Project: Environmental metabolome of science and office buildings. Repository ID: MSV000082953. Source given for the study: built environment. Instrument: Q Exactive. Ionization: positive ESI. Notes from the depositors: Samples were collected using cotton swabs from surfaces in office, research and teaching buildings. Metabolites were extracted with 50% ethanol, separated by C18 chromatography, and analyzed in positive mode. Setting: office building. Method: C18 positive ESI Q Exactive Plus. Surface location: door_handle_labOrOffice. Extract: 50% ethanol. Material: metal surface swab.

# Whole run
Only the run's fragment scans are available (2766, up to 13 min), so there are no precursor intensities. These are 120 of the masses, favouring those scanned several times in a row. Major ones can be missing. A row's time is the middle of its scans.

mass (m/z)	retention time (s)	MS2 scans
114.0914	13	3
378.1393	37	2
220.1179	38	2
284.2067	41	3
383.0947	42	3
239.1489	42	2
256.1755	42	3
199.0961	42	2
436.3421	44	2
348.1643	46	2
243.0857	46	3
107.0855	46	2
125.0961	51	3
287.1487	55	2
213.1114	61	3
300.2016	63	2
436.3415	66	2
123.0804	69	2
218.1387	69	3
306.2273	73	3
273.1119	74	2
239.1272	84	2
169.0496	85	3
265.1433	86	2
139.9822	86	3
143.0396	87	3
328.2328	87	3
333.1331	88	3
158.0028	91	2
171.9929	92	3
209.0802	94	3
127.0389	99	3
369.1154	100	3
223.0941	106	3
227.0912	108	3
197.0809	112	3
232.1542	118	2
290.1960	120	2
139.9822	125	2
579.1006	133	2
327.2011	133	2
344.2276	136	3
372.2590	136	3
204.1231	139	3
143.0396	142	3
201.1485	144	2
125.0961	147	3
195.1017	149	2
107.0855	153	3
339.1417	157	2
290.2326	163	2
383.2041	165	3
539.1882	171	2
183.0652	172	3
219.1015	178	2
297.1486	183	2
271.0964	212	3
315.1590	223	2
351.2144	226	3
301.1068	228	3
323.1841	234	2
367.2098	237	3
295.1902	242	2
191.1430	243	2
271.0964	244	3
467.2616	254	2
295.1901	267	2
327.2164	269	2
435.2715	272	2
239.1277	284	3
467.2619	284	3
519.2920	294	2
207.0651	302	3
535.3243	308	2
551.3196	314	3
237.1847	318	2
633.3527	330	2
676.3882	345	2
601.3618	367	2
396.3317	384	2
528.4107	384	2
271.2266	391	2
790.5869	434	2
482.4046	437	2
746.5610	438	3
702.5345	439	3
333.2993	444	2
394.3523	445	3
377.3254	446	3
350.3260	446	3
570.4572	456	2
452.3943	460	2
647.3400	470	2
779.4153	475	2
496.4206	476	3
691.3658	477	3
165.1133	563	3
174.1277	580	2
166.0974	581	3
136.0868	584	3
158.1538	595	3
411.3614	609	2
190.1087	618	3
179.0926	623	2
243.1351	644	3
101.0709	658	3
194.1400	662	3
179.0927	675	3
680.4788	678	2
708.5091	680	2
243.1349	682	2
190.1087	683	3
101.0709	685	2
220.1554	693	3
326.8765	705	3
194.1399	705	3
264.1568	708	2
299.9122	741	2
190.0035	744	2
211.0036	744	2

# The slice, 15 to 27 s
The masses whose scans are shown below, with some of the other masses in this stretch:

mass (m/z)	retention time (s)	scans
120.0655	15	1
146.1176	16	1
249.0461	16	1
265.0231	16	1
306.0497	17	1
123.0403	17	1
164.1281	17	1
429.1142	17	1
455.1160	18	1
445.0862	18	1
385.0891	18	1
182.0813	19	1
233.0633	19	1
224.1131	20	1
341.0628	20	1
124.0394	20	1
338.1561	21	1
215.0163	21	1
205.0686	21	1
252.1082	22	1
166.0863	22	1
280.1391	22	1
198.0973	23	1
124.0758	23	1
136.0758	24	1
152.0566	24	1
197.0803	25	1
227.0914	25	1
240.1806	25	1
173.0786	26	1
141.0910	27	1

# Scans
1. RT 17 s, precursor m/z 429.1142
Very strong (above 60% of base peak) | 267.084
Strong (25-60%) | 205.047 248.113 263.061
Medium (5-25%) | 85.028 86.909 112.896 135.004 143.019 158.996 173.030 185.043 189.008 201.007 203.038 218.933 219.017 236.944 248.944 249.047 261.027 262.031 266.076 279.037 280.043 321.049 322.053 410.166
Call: Small ions: 85.028 C4H5O2+. No confident formula. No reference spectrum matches.

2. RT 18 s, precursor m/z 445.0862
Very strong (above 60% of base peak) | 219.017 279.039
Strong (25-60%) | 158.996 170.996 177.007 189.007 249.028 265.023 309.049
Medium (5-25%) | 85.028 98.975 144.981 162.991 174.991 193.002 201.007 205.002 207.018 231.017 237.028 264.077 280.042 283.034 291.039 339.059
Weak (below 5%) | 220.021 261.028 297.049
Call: Losses from the precursor: C6H12O6 to 265.023. Small ions: 85.028 C4H5O2+. Ranked ion formulas (unconfirmed): C16H23NaO11P+ 0.16. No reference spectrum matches.

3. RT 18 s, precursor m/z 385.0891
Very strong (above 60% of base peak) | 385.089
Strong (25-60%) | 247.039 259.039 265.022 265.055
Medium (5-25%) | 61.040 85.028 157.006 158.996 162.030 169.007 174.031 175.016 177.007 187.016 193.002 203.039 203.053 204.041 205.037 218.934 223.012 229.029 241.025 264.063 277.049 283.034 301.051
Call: Small ions: 85.028 C4H5O2+. No confident formula. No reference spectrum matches.

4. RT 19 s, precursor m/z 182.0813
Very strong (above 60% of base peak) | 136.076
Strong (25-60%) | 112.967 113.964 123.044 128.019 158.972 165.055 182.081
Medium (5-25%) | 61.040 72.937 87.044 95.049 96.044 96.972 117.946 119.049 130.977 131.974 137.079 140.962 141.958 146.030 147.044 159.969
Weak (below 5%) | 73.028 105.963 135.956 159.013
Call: C9H12NO3+; most likely C9H11NO3 as [M+H]+. No structure assigned. (p = 0.98).
Candidates for C9H11NO3 [M+H]+, with the chance of each:
- 0.35 Tyrosine, NC(Cc1ccc(O)cc1)C(=O)O
- 0.04 o-Tyrosine, NC(Cc1ccccc1O)C(=O)O
- 0.61 other

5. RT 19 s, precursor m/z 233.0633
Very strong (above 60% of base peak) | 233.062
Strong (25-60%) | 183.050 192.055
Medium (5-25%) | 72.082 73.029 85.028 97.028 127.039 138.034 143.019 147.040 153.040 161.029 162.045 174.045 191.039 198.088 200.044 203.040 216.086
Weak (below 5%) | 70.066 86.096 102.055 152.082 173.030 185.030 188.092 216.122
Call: Small ions: 152.082 C7H10N3O+, 102.055 C4H8NO2+, 97.028 C5H5O2+. No confident formula. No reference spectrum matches.

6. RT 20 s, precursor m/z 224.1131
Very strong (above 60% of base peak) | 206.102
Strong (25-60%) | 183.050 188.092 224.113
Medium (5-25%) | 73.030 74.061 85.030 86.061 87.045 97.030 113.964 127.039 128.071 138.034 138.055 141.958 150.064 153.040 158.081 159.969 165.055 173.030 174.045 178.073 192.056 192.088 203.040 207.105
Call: Losses from the precursor: H2O to 206.102, 2 H2O to 188.092. C8H18NO6+; most likely C8H17NO6 as [M+H]+. No structure assigned. A better scan would help confirm this. (p = 0.92)

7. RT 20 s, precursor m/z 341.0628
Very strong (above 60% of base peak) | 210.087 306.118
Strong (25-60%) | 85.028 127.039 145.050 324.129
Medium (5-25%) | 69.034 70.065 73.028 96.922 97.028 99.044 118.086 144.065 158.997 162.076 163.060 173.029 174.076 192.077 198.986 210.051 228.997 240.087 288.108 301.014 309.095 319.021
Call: Small ions: 162.076 C6H12NO4+, 145.050 C6H9O4+, 127.039 C6H7O3+, 97.028 C5H5O2+, 85.028 C4H5O2+. No confident formula. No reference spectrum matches.

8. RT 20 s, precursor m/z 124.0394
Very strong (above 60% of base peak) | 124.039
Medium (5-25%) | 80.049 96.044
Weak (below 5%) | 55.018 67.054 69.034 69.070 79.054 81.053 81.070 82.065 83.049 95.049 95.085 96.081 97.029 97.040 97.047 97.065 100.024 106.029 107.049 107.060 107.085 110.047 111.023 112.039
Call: Losses from the precursor: HCN to 97.029, CO to 96.044, CO2 to 80.049. [M+H]+ of C6H5NO2, probably nicotinic acid, O=C(O)c1cccnc1. (p = 0.70). Likely class: Pyridines and derivatives.
Candidates for C6H5NO2 [M+H]+, with the chance of each:
- 0.70 nicotinic acid, O=C(O)c1cccnc1
- 0.07 Isonicotinic acid, O=C(O)c1ccncc1
- 0.23 other

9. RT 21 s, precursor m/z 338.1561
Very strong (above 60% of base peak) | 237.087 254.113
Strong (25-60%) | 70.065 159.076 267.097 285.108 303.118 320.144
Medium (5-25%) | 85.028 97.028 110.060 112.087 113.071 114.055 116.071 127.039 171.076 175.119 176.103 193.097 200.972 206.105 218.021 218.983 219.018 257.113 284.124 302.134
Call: C12H24N3O8+; most likely C12H23N3O8 as [M+H]+. No structure assigned. (p = 0.97).
Candidates for C12H23N3O8 [M+H]+, with the chance of each:
- 0.12 NC(=O)NCCCC(NCC(=O)C(O)C(O)C(O)CO)C(=O)O (in silico)
- 0.03 NC(=O)NCCCC(NCC1(O)OC(CO)C(O)C1O)C(=O)O (in silico)
- 0.85 other

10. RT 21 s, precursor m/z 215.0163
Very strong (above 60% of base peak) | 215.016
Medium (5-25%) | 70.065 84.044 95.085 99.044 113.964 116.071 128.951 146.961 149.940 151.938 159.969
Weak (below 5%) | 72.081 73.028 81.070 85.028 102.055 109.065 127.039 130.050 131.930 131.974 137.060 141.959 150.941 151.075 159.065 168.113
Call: Small ions: 85.028 C4H5O2+, 73.028 C3H5O2+. No confident formula. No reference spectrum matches.

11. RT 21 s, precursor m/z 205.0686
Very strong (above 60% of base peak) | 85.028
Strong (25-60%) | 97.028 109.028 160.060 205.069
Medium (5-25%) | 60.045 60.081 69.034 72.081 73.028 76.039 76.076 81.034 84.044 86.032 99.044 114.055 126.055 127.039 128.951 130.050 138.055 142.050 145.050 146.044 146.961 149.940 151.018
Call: [M+Na]+ of C6H14O6; a weak lead is Mannitol, OCC(O)C(O)C(O)C(O)CO or something close to it. The call may need more than this one scan. (p = 0.56)

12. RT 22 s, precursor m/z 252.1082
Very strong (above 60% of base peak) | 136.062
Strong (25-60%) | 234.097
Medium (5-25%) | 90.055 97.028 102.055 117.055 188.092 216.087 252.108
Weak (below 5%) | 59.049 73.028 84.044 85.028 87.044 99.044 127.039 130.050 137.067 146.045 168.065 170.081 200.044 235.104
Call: Losses from the precursor: H2O to 234.097, 2 H2O to 216.087. Ion formula probably C9H18NO7+. A better scan would help confirm this.

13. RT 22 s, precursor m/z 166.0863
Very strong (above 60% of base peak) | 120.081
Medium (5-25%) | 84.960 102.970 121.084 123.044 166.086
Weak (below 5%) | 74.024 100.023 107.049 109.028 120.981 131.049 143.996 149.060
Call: Composition C9H12NO2+; not identified further. (p = 1.00) Likely class: Carboxylic acids and derivatives.

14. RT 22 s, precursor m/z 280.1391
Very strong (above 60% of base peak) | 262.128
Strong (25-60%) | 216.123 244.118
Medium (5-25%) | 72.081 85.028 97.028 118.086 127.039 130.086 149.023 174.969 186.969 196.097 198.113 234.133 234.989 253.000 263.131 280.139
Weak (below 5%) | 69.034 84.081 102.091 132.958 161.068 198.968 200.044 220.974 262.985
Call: C11H22NO7+; most likely C11H21NO7 as [M+H]+. No structure assigned. (p = 0.96). Likely class: Carboxylic acids and derivatives.
Candidates for C11H21NO7 [M+H]+, with the chance of each:
- 0.15 N-(1-Deoxy-1-fructosyl)valine, CC(C)C(NCC1(O)OC(CO)C(O)C1O)C(=O)O
- 0.08 CC(C)C(NCC(=O)C(O)C(O)C(O)CO)C(=O)O
- 0.07 N-(1-deoxy-fructopyranos-1-yl)-valine betaine, CC(C)C(NCC1(O)OCC(O)C(O)C1O)C(=O)O
- 0.70 other

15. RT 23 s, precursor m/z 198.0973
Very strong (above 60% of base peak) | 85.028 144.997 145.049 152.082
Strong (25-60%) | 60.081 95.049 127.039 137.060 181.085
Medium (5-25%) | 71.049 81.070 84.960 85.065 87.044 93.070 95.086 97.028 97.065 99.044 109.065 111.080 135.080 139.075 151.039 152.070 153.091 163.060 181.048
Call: Losses from the precursor: H2O + NH3 to 163.060. Ion formula probably C6H16NO6+.

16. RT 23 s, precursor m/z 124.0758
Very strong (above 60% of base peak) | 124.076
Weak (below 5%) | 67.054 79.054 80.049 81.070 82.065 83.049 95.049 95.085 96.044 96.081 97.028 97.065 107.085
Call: Composition C7H10NO+; not identified further. (p = 0.97)

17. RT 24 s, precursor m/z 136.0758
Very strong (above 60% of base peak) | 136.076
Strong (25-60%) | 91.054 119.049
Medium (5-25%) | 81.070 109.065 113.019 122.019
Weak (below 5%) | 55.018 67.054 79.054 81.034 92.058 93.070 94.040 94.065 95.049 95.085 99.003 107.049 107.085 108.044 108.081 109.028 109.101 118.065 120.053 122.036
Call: Composition C8H10NO+; not identified further. (p = 1.00)

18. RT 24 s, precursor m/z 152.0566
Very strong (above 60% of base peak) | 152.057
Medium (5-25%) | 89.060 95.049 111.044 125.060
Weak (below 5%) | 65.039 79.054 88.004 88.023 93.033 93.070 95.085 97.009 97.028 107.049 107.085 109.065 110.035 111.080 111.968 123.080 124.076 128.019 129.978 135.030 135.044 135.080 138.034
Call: Ion formula probably C5H6N5O+.

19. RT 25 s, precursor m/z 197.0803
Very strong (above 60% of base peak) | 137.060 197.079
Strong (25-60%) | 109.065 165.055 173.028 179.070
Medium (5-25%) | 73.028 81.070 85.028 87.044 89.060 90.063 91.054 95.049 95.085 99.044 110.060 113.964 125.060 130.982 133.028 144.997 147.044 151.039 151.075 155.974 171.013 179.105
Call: Losses from the precursor: H2O to 179.070, CH4O to 165.055, C2H6O to 151.039, C2H4O2 to 137.060. Small ions: 109.065 C7H9O+, 91.054 C7H7+, 87.044 C4H7O2+, 81.070 C6H9+, 73.028 C3H5O2+. Ranked ion formulas (unconfirmed): C10H13O4+ 0.87. The first would be C10H12O4 as [M+H]+. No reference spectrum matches. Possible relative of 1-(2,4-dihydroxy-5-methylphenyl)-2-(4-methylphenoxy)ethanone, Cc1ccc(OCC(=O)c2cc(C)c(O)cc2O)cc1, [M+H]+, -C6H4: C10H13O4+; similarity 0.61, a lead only.

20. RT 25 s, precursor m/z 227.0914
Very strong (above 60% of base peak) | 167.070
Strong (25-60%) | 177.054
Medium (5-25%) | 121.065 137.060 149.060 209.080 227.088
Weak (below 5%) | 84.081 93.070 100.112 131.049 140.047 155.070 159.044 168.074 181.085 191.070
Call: C11H15O5+; most likely C11H14O5 as [M+H]+. No structure assigned. (p = 0.99)

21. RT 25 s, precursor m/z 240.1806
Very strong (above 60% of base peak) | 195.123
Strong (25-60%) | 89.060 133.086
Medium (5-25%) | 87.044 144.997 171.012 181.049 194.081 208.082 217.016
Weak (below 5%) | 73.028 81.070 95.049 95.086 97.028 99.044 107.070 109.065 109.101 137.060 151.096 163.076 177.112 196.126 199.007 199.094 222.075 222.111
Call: Losses from the precursor: C2H7N to 195.123. [M+NH4]+ of C10H22O5; best candidate, uncertain: 3,6,9,12-Tetraoxatetradecan-1-ol, CCOCCOCCOCCOCCO. (p = 0.68). Likely class: Organooxygen compounds.
Candidates for C10H22O5 [M+NH4]+, with the chance of each:
- 0.68 3,6,9,12-Tetraoxatetradecan-1-ol, CCOCCOCCOCCOCCO
- 0.32 other

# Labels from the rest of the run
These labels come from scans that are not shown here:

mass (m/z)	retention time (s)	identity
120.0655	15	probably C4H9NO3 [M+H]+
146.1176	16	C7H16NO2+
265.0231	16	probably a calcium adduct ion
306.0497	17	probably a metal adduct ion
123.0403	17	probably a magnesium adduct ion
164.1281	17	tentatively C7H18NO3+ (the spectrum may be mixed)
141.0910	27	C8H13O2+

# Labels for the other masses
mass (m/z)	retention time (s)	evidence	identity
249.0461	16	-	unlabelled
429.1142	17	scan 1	unlabelled
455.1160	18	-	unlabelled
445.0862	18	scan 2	unlabelled
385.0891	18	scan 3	unlabelled
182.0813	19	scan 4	probably C9H11NO3 [M+H]+
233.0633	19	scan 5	unlabelled
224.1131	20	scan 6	probably C8H17NO6 [M+H]+
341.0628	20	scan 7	unlabelled
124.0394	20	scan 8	likely nicotinic acid, C6H5NO2 [M+H]+
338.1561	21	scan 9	probably C12H23N3O8 [M+H]+
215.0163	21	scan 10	unlabelled
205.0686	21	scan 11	tentatively Mannitol or an isomer, C6H14O6 [M+Na]+
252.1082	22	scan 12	tentatively C9H18NO7+
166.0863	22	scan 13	C9H12NO2+
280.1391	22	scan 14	probably C11H21NO7 [M+H]+
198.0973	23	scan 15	tentatively C6H16NO6+
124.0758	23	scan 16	C7H10NO+
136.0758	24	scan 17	C8H10NO+
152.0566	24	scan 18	tentatively C5H6N5O+
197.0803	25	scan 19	unlabelled
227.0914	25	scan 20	probably C11H14O5 [M+H]+
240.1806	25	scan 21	tentatively 3,6,9,12-Tetraoxatetradecan-1-ol, C10H22O5 [M+NH4]+, usually a lab contaminant
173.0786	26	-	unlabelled